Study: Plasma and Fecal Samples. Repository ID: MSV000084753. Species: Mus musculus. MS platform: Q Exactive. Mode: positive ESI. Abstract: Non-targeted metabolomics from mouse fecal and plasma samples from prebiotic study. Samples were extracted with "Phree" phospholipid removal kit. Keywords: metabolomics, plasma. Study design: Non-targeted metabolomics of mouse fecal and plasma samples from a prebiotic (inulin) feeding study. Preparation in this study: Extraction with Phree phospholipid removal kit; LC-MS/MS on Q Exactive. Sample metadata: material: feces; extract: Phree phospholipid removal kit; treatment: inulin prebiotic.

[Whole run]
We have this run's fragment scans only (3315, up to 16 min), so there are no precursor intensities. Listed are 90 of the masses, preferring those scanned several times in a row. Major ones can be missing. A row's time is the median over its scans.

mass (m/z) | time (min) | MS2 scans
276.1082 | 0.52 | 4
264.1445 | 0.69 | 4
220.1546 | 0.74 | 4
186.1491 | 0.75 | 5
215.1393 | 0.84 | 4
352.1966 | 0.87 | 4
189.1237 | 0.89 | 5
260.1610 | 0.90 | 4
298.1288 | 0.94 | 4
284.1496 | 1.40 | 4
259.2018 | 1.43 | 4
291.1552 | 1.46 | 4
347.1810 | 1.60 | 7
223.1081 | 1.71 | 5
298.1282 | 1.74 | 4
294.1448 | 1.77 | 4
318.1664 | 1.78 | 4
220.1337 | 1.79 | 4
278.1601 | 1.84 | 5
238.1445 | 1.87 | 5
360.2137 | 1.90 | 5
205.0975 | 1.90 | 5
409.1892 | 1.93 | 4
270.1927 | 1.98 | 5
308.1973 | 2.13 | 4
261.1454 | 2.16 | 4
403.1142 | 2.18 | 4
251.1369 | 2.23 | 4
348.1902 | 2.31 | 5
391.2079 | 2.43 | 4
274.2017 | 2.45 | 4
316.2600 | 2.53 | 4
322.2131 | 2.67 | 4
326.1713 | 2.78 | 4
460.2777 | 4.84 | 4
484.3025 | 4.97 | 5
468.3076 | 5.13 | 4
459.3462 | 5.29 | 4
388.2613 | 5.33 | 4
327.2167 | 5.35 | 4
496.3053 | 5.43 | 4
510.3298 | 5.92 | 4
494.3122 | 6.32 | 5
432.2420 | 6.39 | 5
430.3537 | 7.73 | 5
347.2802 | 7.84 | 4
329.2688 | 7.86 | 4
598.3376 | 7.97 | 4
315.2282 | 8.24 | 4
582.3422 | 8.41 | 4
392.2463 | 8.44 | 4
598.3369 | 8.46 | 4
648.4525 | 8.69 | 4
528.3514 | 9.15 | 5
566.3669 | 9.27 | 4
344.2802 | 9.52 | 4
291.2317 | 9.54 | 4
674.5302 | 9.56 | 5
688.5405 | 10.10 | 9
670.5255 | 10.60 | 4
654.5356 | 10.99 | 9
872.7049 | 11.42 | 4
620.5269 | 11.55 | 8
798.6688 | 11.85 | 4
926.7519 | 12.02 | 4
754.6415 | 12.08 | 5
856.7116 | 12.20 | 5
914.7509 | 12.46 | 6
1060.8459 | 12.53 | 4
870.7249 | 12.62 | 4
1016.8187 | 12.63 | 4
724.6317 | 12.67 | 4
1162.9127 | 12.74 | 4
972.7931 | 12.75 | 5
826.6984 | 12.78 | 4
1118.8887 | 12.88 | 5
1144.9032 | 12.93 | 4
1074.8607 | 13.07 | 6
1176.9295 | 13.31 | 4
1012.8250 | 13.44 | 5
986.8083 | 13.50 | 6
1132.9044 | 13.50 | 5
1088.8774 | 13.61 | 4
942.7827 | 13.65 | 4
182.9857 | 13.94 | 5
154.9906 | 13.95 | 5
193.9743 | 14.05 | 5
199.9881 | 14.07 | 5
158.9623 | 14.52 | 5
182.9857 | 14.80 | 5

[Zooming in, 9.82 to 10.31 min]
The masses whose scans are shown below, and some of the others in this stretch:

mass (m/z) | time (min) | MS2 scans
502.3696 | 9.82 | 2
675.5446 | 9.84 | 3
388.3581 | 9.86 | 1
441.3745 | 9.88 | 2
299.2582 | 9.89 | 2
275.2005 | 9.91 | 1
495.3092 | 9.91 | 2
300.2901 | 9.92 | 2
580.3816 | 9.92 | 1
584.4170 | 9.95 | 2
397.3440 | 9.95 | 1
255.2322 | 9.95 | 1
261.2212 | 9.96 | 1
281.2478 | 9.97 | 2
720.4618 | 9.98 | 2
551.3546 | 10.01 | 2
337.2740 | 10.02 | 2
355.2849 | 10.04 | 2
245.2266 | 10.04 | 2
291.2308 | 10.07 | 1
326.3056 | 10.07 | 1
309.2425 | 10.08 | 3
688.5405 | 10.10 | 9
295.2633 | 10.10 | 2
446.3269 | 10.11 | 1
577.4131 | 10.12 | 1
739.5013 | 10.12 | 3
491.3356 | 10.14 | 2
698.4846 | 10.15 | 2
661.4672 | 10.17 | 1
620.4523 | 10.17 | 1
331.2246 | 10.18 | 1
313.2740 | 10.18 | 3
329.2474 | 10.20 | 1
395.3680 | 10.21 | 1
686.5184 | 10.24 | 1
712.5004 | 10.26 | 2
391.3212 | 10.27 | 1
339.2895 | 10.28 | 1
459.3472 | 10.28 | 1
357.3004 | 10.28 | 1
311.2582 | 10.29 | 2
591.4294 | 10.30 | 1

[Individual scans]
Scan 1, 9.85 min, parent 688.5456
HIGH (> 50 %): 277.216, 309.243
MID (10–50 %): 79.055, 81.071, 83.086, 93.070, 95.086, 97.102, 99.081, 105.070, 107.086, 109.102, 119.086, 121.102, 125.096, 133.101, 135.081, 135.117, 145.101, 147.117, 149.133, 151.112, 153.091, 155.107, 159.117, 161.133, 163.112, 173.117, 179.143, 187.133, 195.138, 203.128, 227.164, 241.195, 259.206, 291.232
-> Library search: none. No formula scored well. Small ions: 173.117 C9H17O3+, 161.133 C12H17+, 159.117 C12H15+, 151.112 C10H15O+, 149.133 C11H17+, 147.117 C11H15+, 145.101 C11H13+, 135.117 C10H15+, 135.081 C9H11O+, 133.101 C10H13+, 125.096 C8H13O+, 121.102 C9H13+, 119.086 C9H11+, 109.102 C8H13+, 107.086 C8H11+, 105.070 C8H9+, 99.081 C6H11O+, 97.102 C7H13+, 95.086 C7H11+, 93.070 C7H9+, 83.086 C6H11+, 81.071 C6H9+, 79.055 C6H7+.

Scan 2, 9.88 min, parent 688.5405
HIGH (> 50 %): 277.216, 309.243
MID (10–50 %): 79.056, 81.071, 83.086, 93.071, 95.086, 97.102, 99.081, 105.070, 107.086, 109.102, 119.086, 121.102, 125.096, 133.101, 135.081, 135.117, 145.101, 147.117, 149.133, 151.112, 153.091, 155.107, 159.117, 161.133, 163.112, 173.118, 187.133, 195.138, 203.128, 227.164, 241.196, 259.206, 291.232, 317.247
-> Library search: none. No formula scored well. Small ions: 173.118 C9H17O3+, 161.133 C12H17+, 159.117 C12H15+, 155.107 C9H15O2+, 151.112 C10H15O+, 149.133 C11H17+, 147.117 C11H15+, 145.101 C11H13+, 135.117 C10H15+, 135.081 C9H11O+, 133.101 C10H13+, 125.096 C8H13O+, 121.102 C9H13+, 119.086 C9H11+, 109.102 C8H13+, 107.086 C8H11+, 105.070 C8H9+, 99.081 C6H11O+, 97.102 C7H13+, 95.086 C7H11+, 93.071 C7H9+, 83.086 C6H11+.

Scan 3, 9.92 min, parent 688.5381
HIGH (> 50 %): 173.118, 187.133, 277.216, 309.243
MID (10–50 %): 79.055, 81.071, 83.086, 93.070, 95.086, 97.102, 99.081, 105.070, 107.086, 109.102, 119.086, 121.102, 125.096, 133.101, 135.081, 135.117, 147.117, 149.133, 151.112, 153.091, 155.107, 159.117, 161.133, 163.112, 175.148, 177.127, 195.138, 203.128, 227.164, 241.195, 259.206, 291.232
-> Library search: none. Ranked ion formulas (unconfirmed): C38H74NO9+, score 0.37. Small ions: 173.118 C9H17O3+, 161.133 C12H17+, 159.117 C12H15+, 155.107 C9H15O2+, 151.112 C10H15O+, 149.133 C11H17+, 147.117 C11H15+, 135.117 C10H15+, 135.081 C9H11O+, 133.101 C10H13+, 125.096 C8H13O+, 121.102 C9H13+, 119.086 C9H11+, 109.102 C8H13+, 107.086 C8H11+, 105.070 C8H9+, 99.081 C6H11O+, 97.102 C7H13+, 95.086 C7H11+, 93.070 C7H9+, 83.086 C6H11+, 81.071 C6H9+, 79.055 C6H7+.

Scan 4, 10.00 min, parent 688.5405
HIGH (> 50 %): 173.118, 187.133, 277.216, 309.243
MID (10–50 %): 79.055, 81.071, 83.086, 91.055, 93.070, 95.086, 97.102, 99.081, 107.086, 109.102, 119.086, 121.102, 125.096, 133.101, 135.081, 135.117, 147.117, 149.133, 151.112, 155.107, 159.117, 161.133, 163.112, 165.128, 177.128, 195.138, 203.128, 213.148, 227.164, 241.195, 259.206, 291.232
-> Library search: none. No formula scored well. Small ions: 173.118 C9H17O3+, 165.128 C11H17O+, 161.133 C12H17+, 159.117 C12H15+, 155.107 C9H15O2+, 151.112 C10H15O+, 149.133 C11H17+, 147.117 C11H15+, 135.117 C10H15+, 135.081 C9H11O+, 133.101 C10H13+, 125.096 C8H13O+, 121.102 C9H13+, 119.086 C9H11+, 109.102 C8H13+, 107.086 C8H11+, 99.081 C6H11O+, 97.102 C7H13+, 95.086 C7H11+, 93.070 C7H9+, 91.055 C7H7+, 83.086 C6H11+, 81.071 C6H9+, 79.055 C6H7+.

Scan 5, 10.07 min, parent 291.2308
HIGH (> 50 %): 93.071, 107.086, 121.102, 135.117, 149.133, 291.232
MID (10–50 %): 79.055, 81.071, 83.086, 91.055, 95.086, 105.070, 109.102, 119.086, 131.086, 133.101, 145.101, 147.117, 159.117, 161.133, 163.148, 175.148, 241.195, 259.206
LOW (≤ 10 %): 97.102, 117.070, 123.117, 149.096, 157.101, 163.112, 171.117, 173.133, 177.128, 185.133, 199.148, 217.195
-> Ion formula C19H31O2+; adduct and structure open. Class: Fatty Acyls.
Peak formulas, by exact mass:
m/z 291.232 C19H31O2+ precursor
m/z 259.206 C18H27O+ (loss of CH4O)
m/z 241.195 C18H25+
m/z 217.195 C16H25+ (loss of C3H6O2)
m/z 177.128 C12H17O+
m/z 175.148 C13H19+
m/z 173.133 C13H17+
m/z 163.148 C12H19+
m/z 163.112 C11H15O+
m/z 161.133 C12H17+
m/z 159.117 C12H15+
m/z 157.101 C12H13+
m/z 149.133 C11H17+
m/z 149.096 C10H13O+
m/z 147.117 C11H15+
m/z 145.101 C11H13+
m/z 135.117 C10H15+
m/z 133.101 C10H13+
m/z 131.086 C10H11+
m/z 123.117 C9H15+
m/z 121.102 C9H13+
m/z 119.086 C9H11+
m/z 117.070 C9H9+
m/z 109.102 C8H13+
m/z 107.086 C8H11+
m/z 105.070 C8H9+
m/z 97.102 C7H13+
m/z 95.086 C7H11+
m/z 93.071 C7H9+
m/z 91.055 C7H7+
m/z 83.086 C6H11+
m/z 81.071 C6H9+
m/z 79.055 C6H7+

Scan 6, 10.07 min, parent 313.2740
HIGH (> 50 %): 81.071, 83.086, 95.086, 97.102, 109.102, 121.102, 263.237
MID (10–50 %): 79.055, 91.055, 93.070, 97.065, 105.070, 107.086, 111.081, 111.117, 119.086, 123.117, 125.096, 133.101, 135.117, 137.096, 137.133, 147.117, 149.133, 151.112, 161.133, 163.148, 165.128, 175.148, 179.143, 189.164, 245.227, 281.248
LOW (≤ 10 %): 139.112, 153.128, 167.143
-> Ion formula C19H37O3+; adduct and structure open. Class: Fatty Acyls.
Peak formulas, by exact mass:
m/z 281.248 C18H33O2+ (loss of CH4O)
m/z 263.237 C18H31O+
m/z 245.227 C18H29+
m/z 167.143 C11H19O+
m/z 165.128 C11H17O+
m/z 163.148 C12H19+
m/z 161.133 C12H17+
m/z 153.128 C10H17O+
m/z 151.112 C10H15O+
m/z 149.133 C11H17+
m/z 147.117 C11H15+
m/z 139.112 C9H15O+
m/z 137.133 C10H17+
m/z 137.096 C9H13O+
m/z 135.117 C10H15+
m/z 133.101 C10H13+
m/z 125.096 C8H13O+
m/z 123.117 C9H15+
m/z 121.102 C9H13+
m/z 119.086 C9H11+
m/z 111.117 C8H15+
m/z 111.081 C7H11O+
m/z 109.102 C8H13+
m/z 107.086 C8H11+
m/z 105.070 C8H9+
m/z 97.102 C7H13+
m/z 97.065 C6H9O+
m/z 95.086 C7H11+
m/z 93.070 C7H9+
m/z 91.055 C7H7+
m/z 83.086 C6H11+
m/z 81.071 C6H9+
m/z 79.055 C6H7+

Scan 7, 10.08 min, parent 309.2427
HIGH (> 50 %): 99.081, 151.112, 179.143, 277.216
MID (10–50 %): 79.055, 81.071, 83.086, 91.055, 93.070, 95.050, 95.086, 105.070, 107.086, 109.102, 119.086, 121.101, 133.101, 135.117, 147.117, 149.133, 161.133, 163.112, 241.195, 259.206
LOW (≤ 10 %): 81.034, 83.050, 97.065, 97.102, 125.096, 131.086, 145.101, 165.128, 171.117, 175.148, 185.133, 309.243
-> Ion formula C19H33O3+; adduct and structure open. Class: Fatty Acyls.
Peak formulas, by exact mass:
m/z 309.243 C19H33O3+ precursor
m/z 277.216 C18H29O2+ (loss of CH4O)
m/z 259.206 C18H27O+
m/z 241.195 C18H25+
m/z 179.143 C12H19O+
m/z 175.148 C13H19+
m/z 165.128 C11H17O+
m/z 163.112 C11H15O+
m/z 161.133 C12H17+
m/z 151.112 C10H15O+
m/z 149.133 C11H17+
m/z 147.117 C11H15+
m/z 145.101 C11H13+
m/z 135.117 C10H15+
m/z 133.101 C10H13+
m/z 131.086 C10H11+
m/z 125.096 C8H13O+
m/z 121.101 C9H13+
m/z 119.086 C9H11+
m/z 109.102 C8H13+
m/z 107.086 C8H11+
m/z 105.070 C8H9+
m/z 99.081 C6H11O+
m/z 97.102 C7H13+
m/z 97.065 C6H9O+
m/z 95.086 C7H11+
m/z 95.050 C6H7O+
m/z 93.070 C7H9+
m/z 91.055 C7H7+
m/z 83.086 C6H11+
m/z 83.050 C5H7O+
m/z 81.071 C6H9+
m/z 81.034 C5H5O+
m/z 79.055 C6H7+

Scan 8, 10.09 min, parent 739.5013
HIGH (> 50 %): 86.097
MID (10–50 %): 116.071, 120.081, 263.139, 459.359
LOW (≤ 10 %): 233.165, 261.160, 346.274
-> Likely formula C42H66N4O7 ([M+H]+, ion C42H67N4O7+). Class: Carboxylic acids and derivatives.
Candidates for C42H66N4O7 [M+H]+, with the chance of each:
CCCCCC=CCC=CCCCCCCCC(=O)NC(C(=O)NC(C(=O)NC(Cc1ccccc1)C(=O)N1CCCC1C(=O)O)C(C)CC)C(C)O (in silico): 0.18
something else: 0.82
Peak formulas, by exact mass:
m/z 459.359 C28H47N2O3+
m/z 346.274 C22H36NO2+
m/z 263.139 C14H19N2O3+
m/z 233.165 C14H21N2O+
m/z 120.081 C8H10N+
m/z 116.071 C5H10NO2+
m/z 86.097 C5H12N+

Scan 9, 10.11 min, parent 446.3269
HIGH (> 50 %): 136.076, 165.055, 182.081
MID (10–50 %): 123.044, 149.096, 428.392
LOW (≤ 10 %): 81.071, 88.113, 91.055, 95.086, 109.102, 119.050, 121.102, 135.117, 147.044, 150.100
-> Ion formula C27H44NO4+; adduct and structure open. Class: Carboxylic acids and derivatives.
Peak formulas, by exact mass:
m/z 182.081 C9H12NO3+
m/z 165.055 C9H9O3+
m/z 149.096 C10H13O+
m/z 147.044 C9H7O2+
m/z 136.076 C8H10NO+
m/z 123.044 C7H7O2+
m/z 121.102 C9H13+
m/z 119.050 C8H7O+
m/z 95.086 C7H11+
m/z 91.055 C7H7+
m/z 88.113 C5H14N+
m/z 81.071 C6H9+

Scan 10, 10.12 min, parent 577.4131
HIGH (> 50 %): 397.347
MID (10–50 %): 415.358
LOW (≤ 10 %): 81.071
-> Likely formula C34H56O7 ([M+H]+, ion C34H57O7+). Class: Steroids and steroid derivatives.
Candidates for C34H56O7 [M+H]+, with the chance of each:
CC(C)C(C)CCC(C)C1CCC2C3C(=O)C=C4CC(OC5OC(CO)C(O)C(O)C5O)CCC4(C)C3CCC12C (in silico): 0.11
CC(C)C(C)CCC(C)C1CCC2C3CC=C4CC(OC5OC(CO)C(O)C(O)C5O)CCC4(C)C3C(=O)CC12C: 0.04
something else: 0.85
Peak formulas, by exact mass:
m/z 415.358 C28H47O2+
m/z 397.347 C28H45O+
m/z 81.071 C6H9+

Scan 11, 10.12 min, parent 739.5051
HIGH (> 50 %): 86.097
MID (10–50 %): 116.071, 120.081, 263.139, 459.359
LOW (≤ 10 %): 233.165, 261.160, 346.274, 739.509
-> Likely formula C42H66N4O7 ([M+H]+, ion C42H67N4O7+). Class: Carboxylic acids and derivatives.
Candidates for C42H66N4O7 [M+H]+, with the chance of each:
CCCCCC=CCC=CCCCCCCCC(=O)NC(C(=O)NC(C(=O)NC(Cc1ccccc1)C(=O)N1CCCC1C(=O)O)C(C)CC)C(C)O (in silico): 0.18
something else: 0.82
Peak formulas, by exact mass:
m/z 739.509 C42H67N4O7+ precursor
m/z 459.359 C28H47N2O3+
m/z 346.274 C22H36NO2+
m/z 263.139 C14H19N2O3+
m/z 233.165 C14H21N2O+
m/z 120.081 C8H10N+
m/z 116.071 C5H10NO2+
m/z 86.097 C5H12N+

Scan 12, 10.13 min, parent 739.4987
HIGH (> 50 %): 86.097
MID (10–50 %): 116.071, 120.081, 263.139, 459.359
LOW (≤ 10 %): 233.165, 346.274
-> Likely formula C42H66N4O7 ([M+H]+, ion C42H67N4O7+). Class: Carboxylic acids and derivatives.
Candidates for C42H66N4O7 [M+H]+, with the chance of each:
CCCCCC=CCC=CCCCCCCCC(=O)NC(C(=O)NC(C(=O)NC(Cc1ccccc1)C(=O)N1CCCC1C(=O)O)C(C)CC)C(C)O (in silico): 0.18
something else: 0.82
Peak formulas, by exact mass:
m/z 459.359 C28H47N2O3+
m/z 346.274 C22H36NO2+
m/z 263.139 C14H19N2O3+
m/z 233.165 C14H21N2O+
m/z 120.081 C8H10N+
m/z 116.071 C5H10NO2+
m/z 86.097 C5H12N+

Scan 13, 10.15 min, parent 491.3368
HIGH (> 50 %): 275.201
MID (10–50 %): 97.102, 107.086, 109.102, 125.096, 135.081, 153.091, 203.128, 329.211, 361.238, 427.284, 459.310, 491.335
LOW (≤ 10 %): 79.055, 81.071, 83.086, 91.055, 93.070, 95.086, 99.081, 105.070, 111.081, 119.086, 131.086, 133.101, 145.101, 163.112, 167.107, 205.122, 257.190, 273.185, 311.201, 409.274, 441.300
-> Formula only (level 4): ion C29H47O6+; adduct uncertain.
Peak formulas, by exact mass:
m/z 491.335 C29H47O6+ precursor
m/z 459.310 C28H43O5+ (loss of CH4O)
m/z 441.300 C28H41O4+
m/z 427.284 C27H39O4+
m/z 409.274 C27H37O3+
m/z 361.238 C22H33O4+
m/z 329.211 C21H29O3+
m/z 275.201 C18H27O2+
m/z 203.128 C10H19O4+
m/z 163.112 C11H15O+
m/z 153.091 C9H13O2+
m/z 135.081 C9H11O+
m/z 125.096 C8H13O+
m/z 119.086 C9H11+
m/z 111.081 C7H11O+
m/z 109.102 C8H13+
m/z 107.086 C8H11+
m/z 99.081 C6H11O+
m/z 97.102 C7H13+
m/z 95.086 C7H11+
m/z 93.070 C7H9+
m/z 83.086 C6H11+
m/z 81.071 C6H9+
m/z 79.055 C6H7+

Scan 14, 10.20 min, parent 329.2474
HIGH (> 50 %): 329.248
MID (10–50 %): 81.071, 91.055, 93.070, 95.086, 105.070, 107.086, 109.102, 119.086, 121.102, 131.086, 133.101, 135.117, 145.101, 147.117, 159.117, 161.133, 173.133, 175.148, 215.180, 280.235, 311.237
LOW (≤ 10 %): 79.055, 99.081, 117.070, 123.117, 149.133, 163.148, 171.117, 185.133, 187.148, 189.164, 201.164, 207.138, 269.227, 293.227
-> Ion formula C22H33O2+; adduct and structure open. Class: Fatty Acyls.
Peak formulas, by exact mass:
m/z 329.248 C22H33O2+ precursor
m/z 311.237 C22H31O+ (loss of H2O)
m/z 293.227 C22H29+ (loss of 2 H2O)
m/z 269.227 C20H29+ (loss of C2H4O2)
m/z 215.180 C16H23+
m/z 207.138 C13H19O2+
m/z 201.164 C15H21+
m/z 189.164 C14H21+
m/z 187.148 C14H19+
m/z 185.133 C14H17+
m/z 175.148 C13H19+
m/z 173.133 C13H17+
m/z 171.117 C13H15+
m/z 163.148 C12H19+
m/z 161.133 C12H17+
m/z 159.117 C12H15+
m/z 149.133 C11H17+
m/z 147.117 C11H15+
m/z 145.101 C11H13+
m/z 135.117 C10H15+
m/z 133.101 C10H13+
m/z 131.086 C10H11+
m/z 123.117 C9H15+
m/z 121.102 C9H13+
m/z 119.086 C9H11+
m/z 117.070 C9H9+
m/z 109.102 C8H13+
m/z 107.086 C8H11+
m/z 105.070 C8H9+
m/z 99.081 C6H11O+
m/z 95.086 C7H11+
m/z 93.070 C7H9+
m/z 91.055 C7H7+
m/z 81.071 C6H9+
m/z 79.055 C6H7+

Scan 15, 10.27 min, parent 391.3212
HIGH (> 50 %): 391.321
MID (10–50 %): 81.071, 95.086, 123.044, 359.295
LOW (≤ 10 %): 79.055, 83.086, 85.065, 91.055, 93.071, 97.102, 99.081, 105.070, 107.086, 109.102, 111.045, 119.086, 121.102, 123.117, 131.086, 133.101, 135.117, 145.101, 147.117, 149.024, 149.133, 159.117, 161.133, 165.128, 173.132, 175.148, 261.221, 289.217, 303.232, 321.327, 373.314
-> Best ion formula, uncertain: C25H43O3+.
Peak formulas, by exact mass:
m/z 391.321 C25H43O3+ precursor
m/z 359.295 C24H39O2+ (loss of CH4O)
m/z 303.232 C20H31O2+ (loss of C5H12O)
m/z 289.217 C19H29O2+
m/z 261.221 C18H29O+
m/z 175.148 C13H19+
m/z 173.132 C13H17+
m/z 165.128 C11H17O+
m/z 161.133 C12H17+
m/z 159.117 C12H15+
m/z 149.133 C11H17+
m/z 147.117 C11H15+
m/z 145.101 C11H13+
m/z 135.117 C10H15+
m/z 133.101 C10H13+
m/z 131.086 C10H11+
m/z 123.117 C9H15+
m/z 123.044 C7H7O2+
m/z 121.102 C9H13+
m/z 119.086 C9H11+
m/z 111.045 C6H7O2+
m/z 109.102 C8H13+
m/z 107.086 C8H11+
m/z 105.070 C8H9+
m/z 99.081 C6H11O+
m/z 97.102 C7H13+
m/z 95.086 C7H11+
m/z 93.071 C7H9+
m/z 91.055 C7H7+
m/z 85.065 C5H9O+
m/z 83.086 C6H11+
m/z 81.071 C6H9+
m/z 79.055 C6H7+

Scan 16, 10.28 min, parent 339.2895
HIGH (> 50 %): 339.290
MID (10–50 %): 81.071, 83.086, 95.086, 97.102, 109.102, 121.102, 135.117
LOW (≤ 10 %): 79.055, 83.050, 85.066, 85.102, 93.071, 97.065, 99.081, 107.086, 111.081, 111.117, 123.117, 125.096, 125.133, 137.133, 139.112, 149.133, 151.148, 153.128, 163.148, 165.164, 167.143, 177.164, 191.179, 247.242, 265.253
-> Ion formula C21H39O3+; adduct and structure open. Class: Glycerolipids.
Peak formulas, by exact mass:
m/z 339.290 C21H39O3+ precursor
m/z 265.253 C18H33O+ (loss of C3H6O2)
m/z 247.242 C18H31+ (loss of C3H8O3)
m/z 191.179 C14H23+
m/z 177.164 C13H21+
m/z 165.164 C12H21+
m/z 163.148 C12H19+
m/z 153.128 C10H17O+
m/z 151.148 C11H19+
m/z 149.133 C11H17+
m/z 139.112 C9H15O+
m/z 137.133 C10H17+
m/z 135.117 C10H15+
m/z 125.096 C8H13O+
m/z 123.117 C9H15+
m/z 121.102 C9H13+
m/z 111.117 C8H15+
m/z 111.081 C7H11O+
m/z 109.102 C8H13+
m/z 107.086 C8H11+
m/z 99.081 C6H11O+
m/z 97.102 C7H13+
m/z 97.065 C6H9O+
m/z 95.086 C7H11+
m/z 93.071 C7H9+
m/z 85.102 C6H13+
m/z 85.066 C5H9O+
m/z 83.086 C6H11+
m/z 81.071 C6H9+
m/z 79.055 C6H7+

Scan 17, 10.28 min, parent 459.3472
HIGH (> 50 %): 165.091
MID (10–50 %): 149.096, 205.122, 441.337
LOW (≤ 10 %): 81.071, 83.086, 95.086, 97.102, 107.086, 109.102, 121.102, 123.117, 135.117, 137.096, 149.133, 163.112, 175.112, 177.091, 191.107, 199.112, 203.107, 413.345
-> Ion formula C29H47O4+; adduct and structure open. Class: Prenol lipids.
Peak formulas, by exact mass:
m/z 441.337 C29H45O3+ (loss of H2O)
m/z 205.122 C13H17O2+
m/z 203.107 C13H15O2+
m/z 199.112 C14H15O+
m/z 191.107 C12H15O2+
m/z 177.091 C11H13O2+
m/z 175.112 C12H15O+
m/z 165.091 C10H13O2+
m/z 163.112 C11H15O+
m/z 149.096 C10H13O+
m/z 123.117 C9H15+
m/z 109.102 C8H13+
m/z 97.102 C7H13+
m/z 95.086 C7H11+
m/z 83.086 C6H11+
m/z 81.071 C6H9+

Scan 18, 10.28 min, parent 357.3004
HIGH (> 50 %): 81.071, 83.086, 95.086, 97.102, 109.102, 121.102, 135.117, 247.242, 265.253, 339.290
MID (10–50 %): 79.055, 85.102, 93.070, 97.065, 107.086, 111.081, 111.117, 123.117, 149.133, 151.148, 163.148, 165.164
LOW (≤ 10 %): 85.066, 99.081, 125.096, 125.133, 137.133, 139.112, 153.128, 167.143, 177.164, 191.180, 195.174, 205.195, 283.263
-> [M+H]+ of MG 18:1, C21H40O4; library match, given at the level the spectrum supports. Belongs to monoacylglycerol.
Peak formulas, by exact mass:
m/z 339.290 C21H39O3+ (loss of H2O)
m/z 265.253 C18H33O+ (loss of C3H8O3)
m/z 247.242 C18H31+
m/z 191.180 C14H23+
m/z 177.164 C13H21+
m/z 165.164 C12H21+
m/z 163.148 C12H19+
m/z 153.128 C10H17O+
m/z 151.148 C11H19+
m/z 149.133 C11H17+
m/z 139.112 C9H15O+
m/z 137.133 C10H17+
m/z 135.117 C10H15+
m/z 125.096 C8H13O+
m/z 123.117 C9H15+
m/z 121.102 C9H13+
m/z 111.117 C8H15+
m/z 111.081 C7H11O+
m/z 109.102 C8H13+
m/z 107.086 C8H11+
m/z 97.102 C7H13+
m/z 97.065 C6H9O+
m/z 95.086 C7H11+
m/z 93.070 C7H9+
m/z 85.102 C6H13+
m/z 83.086 C6H11+
m/z 81.071 C6H9+

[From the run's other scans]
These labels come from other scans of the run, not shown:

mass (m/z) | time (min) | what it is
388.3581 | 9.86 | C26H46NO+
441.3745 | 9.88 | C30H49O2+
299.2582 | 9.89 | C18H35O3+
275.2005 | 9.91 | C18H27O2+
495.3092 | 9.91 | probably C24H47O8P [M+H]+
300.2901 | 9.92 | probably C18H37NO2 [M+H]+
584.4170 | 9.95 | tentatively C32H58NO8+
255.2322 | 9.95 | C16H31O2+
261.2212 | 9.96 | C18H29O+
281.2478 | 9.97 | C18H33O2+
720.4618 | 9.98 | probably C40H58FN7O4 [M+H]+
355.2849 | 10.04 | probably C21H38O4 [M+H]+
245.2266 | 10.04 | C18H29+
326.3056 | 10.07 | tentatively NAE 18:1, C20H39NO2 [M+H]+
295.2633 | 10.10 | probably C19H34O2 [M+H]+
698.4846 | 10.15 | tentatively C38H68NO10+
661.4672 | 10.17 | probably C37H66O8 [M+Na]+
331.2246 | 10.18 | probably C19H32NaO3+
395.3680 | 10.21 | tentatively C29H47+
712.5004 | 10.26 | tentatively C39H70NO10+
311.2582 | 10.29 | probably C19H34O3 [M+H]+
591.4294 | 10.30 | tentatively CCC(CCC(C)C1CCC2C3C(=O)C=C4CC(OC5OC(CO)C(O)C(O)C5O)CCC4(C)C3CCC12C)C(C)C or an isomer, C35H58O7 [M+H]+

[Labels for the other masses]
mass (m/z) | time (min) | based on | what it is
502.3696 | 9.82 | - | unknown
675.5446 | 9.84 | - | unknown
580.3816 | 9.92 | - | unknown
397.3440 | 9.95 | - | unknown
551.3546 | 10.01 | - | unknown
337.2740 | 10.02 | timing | probably [M+H-H2O]+ of the molecule that gives 355.2849 (C21H38O4)
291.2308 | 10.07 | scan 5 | C19H31O2+
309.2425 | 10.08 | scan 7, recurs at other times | C19H33O3+ (perhaps background, or a peak's tail)
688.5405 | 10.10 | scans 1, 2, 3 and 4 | unknown
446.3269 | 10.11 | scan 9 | C27H44NO4+
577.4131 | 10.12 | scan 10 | probably C34H56O7 [M+H]+
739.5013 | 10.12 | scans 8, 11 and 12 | probably C42H66N4O7 [M+H]+
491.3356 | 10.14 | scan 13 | C29H47O6+
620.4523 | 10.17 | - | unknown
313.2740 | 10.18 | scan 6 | C19H37O3+
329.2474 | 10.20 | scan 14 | C22H33O2+
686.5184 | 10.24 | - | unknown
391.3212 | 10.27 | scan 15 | tentatively C25H43O3+
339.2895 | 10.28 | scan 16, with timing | probably [M+H-H2O]+ of the molecule that gives 357.3004 (putatively MG 18:1)
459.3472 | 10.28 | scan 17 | C29H47O4+
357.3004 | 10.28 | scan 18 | putatively MG 18:1, C21H40O4 [M+H]+

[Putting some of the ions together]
- At 10.04 min, 2 masses probably come from one molecule, C21H38O4: 355.2849 [M+H]+ and 337.2740 [M+H-H2O]+.
- At 10.28 min, 2 masses probably come from one molecule, putatively MG 18:1 (C21H40O4): 357.3004 [M+H]+ and 339.2895 [M+H-H2O]+.